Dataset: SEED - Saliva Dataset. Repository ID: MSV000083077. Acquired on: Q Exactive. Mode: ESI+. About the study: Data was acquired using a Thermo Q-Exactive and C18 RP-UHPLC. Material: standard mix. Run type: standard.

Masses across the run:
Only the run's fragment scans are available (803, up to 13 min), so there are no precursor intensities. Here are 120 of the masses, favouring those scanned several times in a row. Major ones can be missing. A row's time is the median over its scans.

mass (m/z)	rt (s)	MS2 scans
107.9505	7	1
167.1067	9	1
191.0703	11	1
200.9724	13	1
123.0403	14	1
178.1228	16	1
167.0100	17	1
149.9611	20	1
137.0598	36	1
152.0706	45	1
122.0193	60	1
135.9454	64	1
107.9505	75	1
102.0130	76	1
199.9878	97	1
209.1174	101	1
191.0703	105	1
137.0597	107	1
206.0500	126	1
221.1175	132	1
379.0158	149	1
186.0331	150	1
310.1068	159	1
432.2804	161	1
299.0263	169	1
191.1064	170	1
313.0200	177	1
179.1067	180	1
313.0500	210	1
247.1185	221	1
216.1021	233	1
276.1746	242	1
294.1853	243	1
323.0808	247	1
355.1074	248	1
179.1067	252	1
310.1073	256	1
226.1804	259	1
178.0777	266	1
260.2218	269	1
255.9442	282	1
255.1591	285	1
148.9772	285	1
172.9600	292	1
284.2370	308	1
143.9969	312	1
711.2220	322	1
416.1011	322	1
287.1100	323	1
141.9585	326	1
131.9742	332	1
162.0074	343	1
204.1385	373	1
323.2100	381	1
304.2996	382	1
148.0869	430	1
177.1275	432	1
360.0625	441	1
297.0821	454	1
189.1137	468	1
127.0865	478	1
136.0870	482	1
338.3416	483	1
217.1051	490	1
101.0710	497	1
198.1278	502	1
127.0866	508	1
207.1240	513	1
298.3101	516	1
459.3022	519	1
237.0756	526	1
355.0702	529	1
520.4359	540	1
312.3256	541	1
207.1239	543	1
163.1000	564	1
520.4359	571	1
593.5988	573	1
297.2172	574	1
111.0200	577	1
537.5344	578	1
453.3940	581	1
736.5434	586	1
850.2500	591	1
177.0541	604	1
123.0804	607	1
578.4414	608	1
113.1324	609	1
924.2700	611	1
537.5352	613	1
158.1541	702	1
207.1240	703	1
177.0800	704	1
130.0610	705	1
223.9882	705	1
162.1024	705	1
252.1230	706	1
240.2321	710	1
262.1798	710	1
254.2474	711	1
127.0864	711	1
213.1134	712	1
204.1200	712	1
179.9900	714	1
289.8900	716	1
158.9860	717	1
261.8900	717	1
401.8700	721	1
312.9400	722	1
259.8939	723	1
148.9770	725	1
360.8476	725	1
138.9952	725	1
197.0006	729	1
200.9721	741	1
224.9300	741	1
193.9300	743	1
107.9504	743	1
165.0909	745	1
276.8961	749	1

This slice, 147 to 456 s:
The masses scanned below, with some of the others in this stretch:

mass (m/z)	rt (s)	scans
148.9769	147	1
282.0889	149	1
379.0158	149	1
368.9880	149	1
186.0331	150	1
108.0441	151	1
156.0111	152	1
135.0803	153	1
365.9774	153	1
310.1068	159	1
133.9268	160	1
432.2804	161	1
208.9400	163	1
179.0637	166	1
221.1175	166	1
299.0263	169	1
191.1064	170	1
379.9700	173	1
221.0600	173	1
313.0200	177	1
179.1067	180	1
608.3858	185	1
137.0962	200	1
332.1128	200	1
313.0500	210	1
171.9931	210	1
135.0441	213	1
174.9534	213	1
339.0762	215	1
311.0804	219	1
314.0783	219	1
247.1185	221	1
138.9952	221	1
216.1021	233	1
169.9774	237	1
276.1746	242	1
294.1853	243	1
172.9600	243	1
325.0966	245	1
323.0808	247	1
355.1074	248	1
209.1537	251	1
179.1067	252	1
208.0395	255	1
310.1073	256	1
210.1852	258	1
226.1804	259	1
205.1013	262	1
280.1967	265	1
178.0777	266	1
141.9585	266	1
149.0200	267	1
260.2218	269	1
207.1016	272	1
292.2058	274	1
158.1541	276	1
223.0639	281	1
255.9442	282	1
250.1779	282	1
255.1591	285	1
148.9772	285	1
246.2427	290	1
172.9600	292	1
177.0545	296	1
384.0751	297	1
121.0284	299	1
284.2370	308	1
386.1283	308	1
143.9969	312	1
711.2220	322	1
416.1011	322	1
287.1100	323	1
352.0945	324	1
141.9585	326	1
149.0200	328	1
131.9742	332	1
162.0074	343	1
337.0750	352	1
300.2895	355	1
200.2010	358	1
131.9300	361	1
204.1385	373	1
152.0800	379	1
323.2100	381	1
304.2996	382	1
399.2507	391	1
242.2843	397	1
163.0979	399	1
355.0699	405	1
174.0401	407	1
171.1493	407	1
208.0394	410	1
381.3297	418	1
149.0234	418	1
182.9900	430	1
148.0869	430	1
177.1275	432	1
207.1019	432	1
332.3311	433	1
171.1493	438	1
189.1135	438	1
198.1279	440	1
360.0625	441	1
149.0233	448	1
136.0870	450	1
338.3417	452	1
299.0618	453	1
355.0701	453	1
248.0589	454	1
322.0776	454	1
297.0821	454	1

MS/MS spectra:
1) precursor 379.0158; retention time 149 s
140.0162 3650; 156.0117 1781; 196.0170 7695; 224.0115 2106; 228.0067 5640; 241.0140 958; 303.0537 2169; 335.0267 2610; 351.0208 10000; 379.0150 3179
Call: Losses from the precursor: CO to 351.0208, CO2 to 335.0267. Ranked ion formulas (unconfirmed): C14H11N4O5S2+, score 0.12. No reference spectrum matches.

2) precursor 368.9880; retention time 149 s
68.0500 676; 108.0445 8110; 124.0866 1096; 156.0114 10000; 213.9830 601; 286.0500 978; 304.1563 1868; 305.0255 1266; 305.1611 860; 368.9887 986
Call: Small ions: 124.0866 C6H10N3+, 68.0500 C4H6N+. Ranked ion formulas (unconfirmed): C13H10ClN4O3S2+, score 0.14. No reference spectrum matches.

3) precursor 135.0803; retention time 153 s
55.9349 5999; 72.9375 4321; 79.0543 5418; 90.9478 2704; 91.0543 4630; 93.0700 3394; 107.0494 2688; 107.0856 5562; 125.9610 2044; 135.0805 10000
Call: Ion formula C9H11O+; adduct and structure open.
Annotated peaks: 79.0543: C6H7+ loss of C3H4O; 91.0543: C7H7+ loss of C2H4O; 93.0700: C7H9+ loss of C2H2O; 107.0494: C7H7O+ loss of C2H4; 107.0856: C8H11+ loss of CO; 135.0805: C9H11O+ precursor

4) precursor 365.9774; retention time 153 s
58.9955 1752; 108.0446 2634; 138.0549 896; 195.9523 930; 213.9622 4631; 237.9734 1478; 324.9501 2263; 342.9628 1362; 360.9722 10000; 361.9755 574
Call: Reads as inorganic or metal-containing ion.

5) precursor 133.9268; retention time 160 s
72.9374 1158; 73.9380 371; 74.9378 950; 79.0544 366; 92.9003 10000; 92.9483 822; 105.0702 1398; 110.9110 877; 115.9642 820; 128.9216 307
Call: Reads as inorganic or metal-containing ion.

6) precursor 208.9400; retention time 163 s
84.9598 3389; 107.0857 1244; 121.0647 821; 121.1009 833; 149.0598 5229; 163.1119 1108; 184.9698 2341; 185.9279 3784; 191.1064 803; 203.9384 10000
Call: Reads as inorganic or metal-containing ion.

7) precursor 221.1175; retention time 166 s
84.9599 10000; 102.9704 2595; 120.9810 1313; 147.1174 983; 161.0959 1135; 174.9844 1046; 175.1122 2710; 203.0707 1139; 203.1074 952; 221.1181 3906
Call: Reads as calcium adduct ion (CaC7H21N2O3+).

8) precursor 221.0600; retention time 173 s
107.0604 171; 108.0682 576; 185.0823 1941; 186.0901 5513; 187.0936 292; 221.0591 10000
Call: Tentative composition C10H10ClN4+. This scan alone may not settle the call.
Annotated peaks: 108.0682: C6H8N2+•; 185.0823: C10H9N4+ loss of HCl; 186.0901: C10H10N4+•; 221.0591: C10H10ClN4+ precursor
Possible structures for C10H9ClN4 [M+H]+ (probability): 4-N-(6-chloropyridazin-3-yl)benzene-1,4-diamine, Nc1ccc(Nc2ccc(Cl)nn2)cc1 0.15; not listed 0.85

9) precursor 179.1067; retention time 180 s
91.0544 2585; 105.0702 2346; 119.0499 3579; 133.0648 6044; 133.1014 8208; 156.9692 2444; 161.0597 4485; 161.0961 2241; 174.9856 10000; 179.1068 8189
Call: C11H15O2+; most likely C11H14O2 as [M+H]+. No structure assigned.
Annotated peaks: 91.0544: C7H7+ loss of C4H8O2; 105.0702: C8H9+ loss of C3H6O2; 119.0499: C8H7O+ loss of C3H8O; 133.0648: C9H9O+ loss of C2H6O; 133.1014: C10H13+ loss of CH2O2; 161.0961: C11H13O+ loss of H2O; 179.1068: C11H15O2+ precursor

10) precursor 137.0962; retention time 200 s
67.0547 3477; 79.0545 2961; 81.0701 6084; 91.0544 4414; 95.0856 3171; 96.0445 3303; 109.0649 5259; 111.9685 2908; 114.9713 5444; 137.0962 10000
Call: Losses from the precursor: C2H4 to 109.0649, C2H2O to 95.0856, C2H6O to 91.0544. Small ions: 109.0649 C7H9O+, 95.0856 C7H11+, 91.0544 C7H7+, 81.0701 C6H9+, 79.0545 C6H7+, 67.0547 C5H7+. Often a marker: 91.0544 (benzyl or tropylium); isomers are possible. No confident formula. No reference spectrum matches.

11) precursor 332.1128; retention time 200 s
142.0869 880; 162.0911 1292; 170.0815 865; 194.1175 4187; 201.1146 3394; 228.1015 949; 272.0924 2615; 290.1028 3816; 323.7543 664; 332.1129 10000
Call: Ion formula C17H18NO6+; adduct and structure open.
Annotated peaks: 142.0869: C7H12NO2+; 162.0911: C10H12NO+; 170.0815: C8H12NO3+; 201.1146: C13H15NO+•; 228.1015: C14H14NO2+; 272.0924: C15H14NO4+ loss of C2H4O2; 290.1028: C15H16NO5+ loss of C2H2O; 332.1129: C17H18NO6+ precursor

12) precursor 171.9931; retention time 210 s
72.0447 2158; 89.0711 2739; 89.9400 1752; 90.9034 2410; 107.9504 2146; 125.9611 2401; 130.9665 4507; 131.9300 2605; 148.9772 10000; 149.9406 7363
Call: Reads as inorganic or metal-containing ion.

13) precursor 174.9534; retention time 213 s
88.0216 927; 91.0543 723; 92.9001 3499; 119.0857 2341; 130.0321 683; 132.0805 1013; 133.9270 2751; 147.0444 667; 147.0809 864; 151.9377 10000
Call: Reads as inorganic or metal-containing ion.

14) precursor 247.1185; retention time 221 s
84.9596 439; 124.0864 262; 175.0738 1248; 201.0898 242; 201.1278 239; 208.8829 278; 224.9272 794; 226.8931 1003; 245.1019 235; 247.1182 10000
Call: Tentative composition C11H19O6+. This scan alone may not settle the call.

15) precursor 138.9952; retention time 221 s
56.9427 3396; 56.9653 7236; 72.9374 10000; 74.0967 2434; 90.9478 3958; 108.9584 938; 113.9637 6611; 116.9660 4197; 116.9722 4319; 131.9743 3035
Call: Reads as inorganic or metal-containing ion.

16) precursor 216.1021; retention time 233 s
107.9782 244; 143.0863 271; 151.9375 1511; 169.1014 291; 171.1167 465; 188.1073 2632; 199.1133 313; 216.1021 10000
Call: Tentative composition C13H14NO2+.
Annotated peaks: 143.0863: C11H11+ loss of C2H3NO2; 188.1073: C12H14NO+ loss of CO; 216.1021: C13H14NO2+ precursor

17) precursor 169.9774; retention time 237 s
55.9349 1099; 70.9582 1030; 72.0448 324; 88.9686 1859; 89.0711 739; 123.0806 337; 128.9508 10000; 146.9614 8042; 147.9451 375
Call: Reads as inorganic or metal-containing ion.

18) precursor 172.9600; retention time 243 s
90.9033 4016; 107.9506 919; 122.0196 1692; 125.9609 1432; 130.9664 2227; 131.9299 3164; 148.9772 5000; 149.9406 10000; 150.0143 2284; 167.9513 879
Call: Reads as inorganic or metal-containing ion.

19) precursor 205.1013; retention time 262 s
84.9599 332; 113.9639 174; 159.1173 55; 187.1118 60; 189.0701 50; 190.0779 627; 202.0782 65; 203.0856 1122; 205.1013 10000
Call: Tentative composition C16H13+.

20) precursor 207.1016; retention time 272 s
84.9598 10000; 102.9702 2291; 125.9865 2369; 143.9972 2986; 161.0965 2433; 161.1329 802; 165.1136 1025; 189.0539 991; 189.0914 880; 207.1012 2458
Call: Reads as calcium adduct ion (CaC6H19N2O3+).

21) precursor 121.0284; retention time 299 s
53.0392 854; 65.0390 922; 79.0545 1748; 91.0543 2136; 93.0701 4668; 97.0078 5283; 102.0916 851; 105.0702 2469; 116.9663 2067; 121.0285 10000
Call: Tentative composition C7H5O2+.

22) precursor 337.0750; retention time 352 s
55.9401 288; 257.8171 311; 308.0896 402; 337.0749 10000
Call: Tentative composition C17H13N4O2S+.

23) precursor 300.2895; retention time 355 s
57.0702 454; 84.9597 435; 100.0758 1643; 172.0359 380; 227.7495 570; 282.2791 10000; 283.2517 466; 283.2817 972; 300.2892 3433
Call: A weak lead: SPB 18:1;O2, C18H37NO2, [M+H]+.
Annotated peaks: 57.0702: C4H9+; 100.0758: C5H10NO+; 282.2791: C18H36NO+ loss of H2O; 300.2892: C18H38NO2+ precursor

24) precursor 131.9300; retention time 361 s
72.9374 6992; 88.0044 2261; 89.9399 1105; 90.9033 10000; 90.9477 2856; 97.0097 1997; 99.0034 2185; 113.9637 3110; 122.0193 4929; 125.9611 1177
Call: Reads as iron adduct ion (FeC2H3NCl+).

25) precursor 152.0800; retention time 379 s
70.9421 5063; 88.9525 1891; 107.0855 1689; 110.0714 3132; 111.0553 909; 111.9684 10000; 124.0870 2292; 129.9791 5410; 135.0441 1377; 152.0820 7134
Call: Small ions: 111.0553 C5H7N2O+. No confident formula. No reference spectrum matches.

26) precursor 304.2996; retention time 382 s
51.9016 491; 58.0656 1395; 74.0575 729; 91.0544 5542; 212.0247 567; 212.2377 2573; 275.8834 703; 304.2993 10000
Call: Benzododecinium, CCCCCCCCCCCC[N+](C)(C)Cc1ccccc1 or a close isomer (C21H38N, [M]+). Likely class: Benzene and substituted derivatives.
Annotated peaks: 58.0656: C3H8N+; 91.0544: C7H7+; 212.2377: C14H30N+ loss of C7H8; 304.2993: C21H38N+ precursor

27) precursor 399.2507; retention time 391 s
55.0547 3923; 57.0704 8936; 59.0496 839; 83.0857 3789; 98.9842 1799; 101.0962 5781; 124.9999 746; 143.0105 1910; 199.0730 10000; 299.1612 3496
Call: Tri(butoxyethyl)phosphate, CCCCOCCOP(=O)(OCCOCCCC)OCCOCCCC; C18H39O7P, [M+H]+. No standard was run.
Annotated peaks: 55.0547: C4H7+; 57.0704: C4H9+ from *CCCC; 59.0496: C3H7O+; 83.0857: C6H11+; 98.9842: H4O4P+; 101.0962: C6H13O+ from *CCOCCCC; 124.9999: C2H6O4P+; 143.0105: C2H8O5P+; 199.0730: C6H16O5P+; 299.1612: C12H28O6P+ from *OP(=O)(OCCOCCCC)OCCOCCCC
Possible structures for C18H39O7P [M+H]+ (probability): Tri(butoxyethyl)phosphate, CCCCOCCOP(=O)(OCCOCCCC)OCCOCCCC 0.97; not listed 0.03

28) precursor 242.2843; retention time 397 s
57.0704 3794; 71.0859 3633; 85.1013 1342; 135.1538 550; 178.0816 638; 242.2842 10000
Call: Ion formula C16H36N+; adduct and structure open. Likely class: Organonitrogen compounds.
Annotated peaks: 57.0704: C4H9+; 71.0859: C5H11+; 85.1013: C6H13+; 242.2842: C16H36N+ precursor

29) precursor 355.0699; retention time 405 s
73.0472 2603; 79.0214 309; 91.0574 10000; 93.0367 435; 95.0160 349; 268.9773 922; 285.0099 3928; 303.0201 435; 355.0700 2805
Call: Reads as siloxane background ion.

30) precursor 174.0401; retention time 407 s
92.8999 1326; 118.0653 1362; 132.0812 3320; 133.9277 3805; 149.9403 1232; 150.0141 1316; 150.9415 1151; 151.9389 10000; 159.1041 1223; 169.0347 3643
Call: No confident formula. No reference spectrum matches.

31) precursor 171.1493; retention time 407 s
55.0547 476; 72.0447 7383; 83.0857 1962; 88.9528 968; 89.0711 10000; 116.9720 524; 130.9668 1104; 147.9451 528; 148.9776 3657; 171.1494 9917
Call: C9H19N2O+; most likely C9H18N2O as [M+H]+. No structure assigned.
Annotated peaks: 55.0547: C4H7+; 72.0447: C3H6NO+ loss of C6H13N; 83.0857: C6H11+ loss of C3H8N2O; 89.0711: C3H9N2O+ loss of C6H10; 171.1494: C9H19N2O+ precursor
Possible structures for C9H18N2O [M+H]+ (probability): 3-Cyclohexyl-1,1-dimethylurea, CN(C)C(=O)NC1CCCCC1 0.46; not listed 0.54

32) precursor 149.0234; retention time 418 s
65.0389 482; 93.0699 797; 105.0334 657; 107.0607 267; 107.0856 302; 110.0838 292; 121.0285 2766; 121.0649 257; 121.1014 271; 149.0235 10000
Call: Ion formula C8H5O3+; adduct and structure open.
Annotated peaks: 65.0389: C5H5+ loss of C3O3; 105.0334: C7H5O+ loss of CO2; 121.0285: C7H5O2+ loss of CO; 149.0235: C8H5O3+ precursor

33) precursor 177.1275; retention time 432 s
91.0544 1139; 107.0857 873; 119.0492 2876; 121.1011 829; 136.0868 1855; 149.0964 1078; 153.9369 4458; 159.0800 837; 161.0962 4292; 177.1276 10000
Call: C12H17O+; most likely C12H16O as [M+H]+. No structure assigned.
Annotated peaks: 91.0544: C7H7+ loss of C5H10O; 107.0857: C8H11+ loss of C4H6O; 119.0492: C8H7O+ loss of C4H10; 121.1011: C9H13+ loss of C3H4O; 149.0964: C10H13O+ loss of C2H4; 161.0962: C11H13O+ loss of CH4; 177.1276: C12H17O+ precursor

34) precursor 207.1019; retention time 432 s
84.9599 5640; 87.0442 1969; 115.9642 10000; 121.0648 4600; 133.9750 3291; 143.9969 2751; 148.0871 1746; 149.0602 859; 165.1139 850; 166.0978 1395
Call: Tentative composition C12H15O3+. This spectrum alone may not be enough to confirm it. Some main peaks are unassigned, so the spectrum may be mixed.

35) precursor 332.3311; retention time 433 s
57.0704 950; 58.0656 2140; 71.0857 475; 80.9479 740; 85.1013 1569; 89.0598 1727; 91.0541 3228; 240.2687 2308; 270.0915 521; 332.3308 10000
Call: Benzyl-dimethyl-tetradecylammonium, CCCCCCCCCCCCCC[N+](C)(C)Cc1ccccc1 or a close isomer (C23H42N, [M]+).
Annotated peaks: 57.0704: C4H9+; 58.0656: C3H8N+; 71.0857: C5H11+; 85.1013: C6H13+; 91.0541: C7H7+; 240.2687: C16H34N+ loss of C7H8; 332.3308: C23H42N+ precursor

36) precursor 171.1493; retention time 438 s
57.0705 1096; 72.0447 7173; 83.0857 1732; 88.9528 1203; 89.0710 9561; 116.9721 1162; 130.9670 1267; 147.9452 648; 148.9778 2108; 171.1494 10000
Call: C9H19N2O+; most likely C9H18N2O as [M+H]+. No structure assigned.
Annotated peaks: 57.0705: C4H9+; 72.0447: C3H6NO+ loss of C6H13N; 83.0857: C6H11+ loss of C3H8N2O; 89.0710: C3H9N2O+ loss of C6H10; 171.1494: C9H19N2O+ precursor
Possible structures for C9H18N2O [M+H]+ (probability): 3-Cyclohexyl-1,1-dimethylurea, CN(C)C(=O)NC1CCCCC1 0.46; not listed 0.54

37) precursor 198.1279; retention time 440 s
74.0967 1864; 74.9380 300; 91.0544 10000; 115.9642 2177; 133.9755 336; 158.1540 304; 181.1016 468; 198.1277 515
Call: Ion formula C14H16N+; adduct and structure open.
Annotated peaks: 91.0544: C7H7+; 181.1016: C14H13+ loss of NH3; 198.1277: C14H16N+ precursor

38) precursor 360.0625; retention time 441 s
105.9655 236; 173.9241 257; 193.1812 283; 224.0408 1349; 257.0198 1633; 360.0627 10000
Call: Tentative composition C20H14N3S2+.
Annotated peaks: 224.0408: C13H8N2S+•; 257.0198: C13H9N2S2+; 360.0627: C20H14N3S2+ precursor
Possible structures for C20H13N3S2 [M+H]+ (probability): c1ccc(-c2nnc3c(-c4ccsc4)cc(-c4ccsc4)cn23)cc1 0.28; not listed 0.72

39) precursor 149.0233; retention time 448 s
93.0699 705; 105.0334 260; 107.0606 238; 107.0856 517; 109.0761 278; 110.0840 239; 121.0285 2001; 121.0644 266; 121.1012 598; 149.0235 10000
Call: Ion formula C8H5O3+; adduct and structure open.

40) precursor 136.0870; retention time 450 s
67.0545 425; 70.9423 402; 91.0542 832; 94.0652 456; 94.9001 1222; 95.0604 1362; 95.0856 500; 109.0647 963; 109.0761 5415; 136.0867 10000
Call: Ion formula C7H10N3+; adduct and structure open.
Annotated peaks: 67.0545: C5H7+ loss of C2H3N3; 94.0652: C6H8N+ loss of CH2N2; 95.0604: C5H7N2+ loss of C2H3N; 109.0761: C6H9N2+ loss of HCN; 136.0867: C7H10N3+ precursor

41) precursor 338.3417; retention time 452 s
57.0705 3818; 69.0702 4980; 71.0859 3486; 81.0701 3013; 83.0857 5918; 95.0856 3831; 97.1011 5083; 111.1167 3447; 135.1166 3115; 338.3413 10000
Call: Lipid FA 22:1 amide (C22H43NO, [M+H]+), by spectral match.
Annotated peaks: 57.0705: C4H9+; 69.0702: C5H9+; 71.0859: C5H11+; 81.0701: C6H9+; 83.0857: C6H11+; 95.0856: C7H11+; 97.1011: C7H13+; 111.1167: C8H15+; 135.1166: C10H15+; 338.3413: C22H44NO+ precursor

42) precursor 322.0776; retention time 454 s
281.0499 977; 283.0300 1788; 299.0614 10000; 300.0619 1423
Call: Reads as siloxane background ion.

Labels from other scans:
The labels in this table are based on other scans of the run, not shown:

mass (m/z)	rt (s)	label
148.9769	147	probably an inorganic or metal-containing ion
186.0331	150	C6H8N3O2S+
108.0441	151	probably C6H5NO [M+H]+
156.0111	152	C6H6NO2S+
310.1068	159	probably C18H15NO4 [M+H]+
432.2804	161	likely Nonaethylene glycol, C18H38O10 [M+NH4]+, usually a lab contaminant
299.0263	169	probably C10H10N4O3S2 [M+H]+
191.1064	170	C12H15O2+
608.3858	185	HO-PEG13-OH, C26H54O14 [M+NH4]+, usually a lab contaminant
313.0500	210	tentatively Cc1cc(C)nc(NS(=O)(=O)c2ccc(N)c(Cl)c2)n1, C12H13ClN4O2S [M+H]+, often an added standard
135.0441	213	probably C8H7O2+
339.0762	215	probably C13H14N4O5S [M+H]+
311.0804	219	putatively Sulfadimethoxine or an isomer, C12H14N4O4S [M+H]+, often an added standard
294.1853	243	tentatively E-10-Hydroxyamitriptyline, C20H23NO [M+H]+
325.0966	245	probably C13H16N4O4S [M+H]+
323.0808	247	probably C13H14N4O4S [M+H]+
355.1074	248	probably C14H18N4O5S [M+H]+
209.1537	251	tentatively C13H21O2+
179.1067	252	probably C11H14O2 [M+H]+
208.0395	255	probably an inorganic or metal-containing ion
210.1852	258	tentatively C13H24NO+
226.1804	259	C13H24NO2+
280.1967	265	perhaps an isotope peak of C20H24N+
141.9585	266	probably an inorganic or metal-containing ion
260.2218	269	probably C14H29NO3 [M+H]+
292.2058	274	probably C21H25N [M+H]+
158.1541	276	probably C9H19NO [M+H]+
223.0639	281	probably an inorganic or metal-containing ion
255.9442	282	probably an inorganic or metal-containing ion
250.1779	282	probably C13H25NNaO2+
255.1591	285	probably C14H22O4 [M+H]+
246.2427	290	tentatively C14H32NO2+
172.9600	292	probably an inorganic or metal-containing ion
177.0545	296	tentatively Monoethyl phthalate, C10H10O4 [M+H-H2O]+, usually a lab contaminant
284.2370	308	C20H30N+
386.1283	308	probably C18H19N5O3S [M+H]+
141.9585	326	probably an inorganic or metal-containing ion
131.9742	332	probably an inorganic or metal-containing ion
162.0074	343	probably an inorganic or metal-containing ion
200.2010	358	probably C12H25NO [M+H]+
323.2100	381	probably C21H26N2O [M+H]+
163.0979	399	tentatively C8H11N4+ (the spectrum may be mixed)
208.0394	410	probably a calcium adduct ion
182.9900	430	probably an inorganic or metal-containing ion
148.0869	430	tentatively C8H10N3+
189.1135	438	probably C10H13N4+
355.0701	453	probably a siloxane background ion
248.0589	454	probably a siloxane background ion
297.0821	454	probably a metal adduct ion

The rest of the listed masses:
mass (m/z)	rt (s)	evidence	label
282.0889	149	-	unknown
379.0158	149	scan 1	unknown
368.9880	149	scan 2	unknown
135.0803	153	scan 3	C9H11O+
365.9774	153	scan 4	probably an inorganic or metal-containing ion
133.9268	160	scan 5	probably an inorganic or metal-containing ion
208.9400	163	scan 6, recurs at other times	probably an inorganic or metal-containing ion (perhaps background, or a peak's tail)
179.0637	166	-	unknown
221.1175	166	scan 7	probably a calcium adduct ion
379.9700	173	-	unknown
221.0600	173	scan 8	tentatively C10H10ClN4+
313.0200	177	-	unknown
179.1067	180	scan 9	probably C11H14O2 [M+H]+
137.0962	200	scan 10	unknown
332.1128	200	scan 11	C17H18NO6+
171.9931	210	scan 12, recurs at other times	probably an inorganic or metal-containing ion (perhaps background, or a peak's tail)
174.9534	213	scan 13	probably an inorganic or metal-containing ion
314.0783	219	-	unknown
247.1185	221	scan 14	tentatively C11H19O6+
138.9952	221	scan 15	probably an inorganic or metal-containing ion
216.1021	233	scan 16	tentatively C13H14NO2+
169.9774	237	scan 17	probably an inorganic or metal-containing ion
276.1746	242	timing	probably [M+H-H2O]+ of the molecule that gives 294.1853 (tentatively E-10-Hydroxyamitriptyline)
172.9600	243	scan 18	probably an inorganic or metal-containing ion
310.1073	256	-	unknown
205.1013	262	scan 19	tentatively C16H13+
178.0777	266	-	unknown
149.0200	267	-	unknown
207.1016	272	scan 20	probably a calcium adduct ion
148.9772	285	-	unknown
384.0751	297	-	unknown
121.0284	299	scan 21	tentatively C7H5O2+
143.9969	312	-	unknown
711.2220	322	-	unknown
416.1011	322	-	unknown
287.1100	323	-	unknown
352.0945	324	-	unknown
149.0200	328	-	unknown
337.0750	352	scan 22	tentatively C17H13N4O2S+
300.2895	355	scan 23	tentatively SPB 18:1;O2, C18H37NO2 [M+H]+
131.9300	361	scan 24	probably an iron adduct ion
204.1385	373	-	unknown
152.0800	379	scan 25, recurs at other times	unknown (perhaps background, or a peak's tail)
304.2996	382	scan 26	Benzododecinium or an isomer, C21H38N [M]+, usually a lab contaminant
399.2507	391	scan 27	Tri(butoxyethyl)phosphate, C18H39O7P [M+H]+, usually a lab contaminant
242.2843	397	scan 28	C16H36N+
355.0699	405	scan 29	probably a siloxane background ion
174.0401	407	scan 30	unknown
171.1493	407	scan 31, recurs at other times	probably C9H18N2O [M+H]+ (perhaps background, or a peak's tail)
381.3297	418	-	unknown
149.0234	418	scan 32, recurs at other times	C8H5O3+ (perhaps background, or a peak's tail)
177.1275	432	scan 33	probably C12H16O [M+H]+
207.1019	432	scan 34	tentatively C12H15O3+ (the spectrum may be mixed)
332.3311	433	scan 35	Benzyl-dimethyl-tetradecylammonium or an isomer, C23H42N [M]+, usually a lab contaminant
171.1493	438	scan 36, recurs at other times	probably C9H18N2O [M+H]+ (perhaps background, or a peak's tail)
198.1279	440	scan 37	C14H16N+
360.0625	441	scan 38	tentatively C20H14N3S2+
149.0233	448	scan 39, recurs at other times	probably C8H5O3+ (perhaps background, or a peak's tail)
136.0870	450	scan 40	C7H10N3+
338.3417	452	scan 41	putatively FA 22:1 amide, C22H43NO [M+H]+, usually a lab contaminant
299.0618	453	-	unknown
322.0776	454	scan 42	probably a siloxane background ion

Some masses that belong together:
- At 243 s, 2 masses probably come from one molecule, tentatively E-10-Hydroxyamitriptyline (C20H23NO): 294.1853 [M+H]+ and 276.1746 [M+H-H2O]+.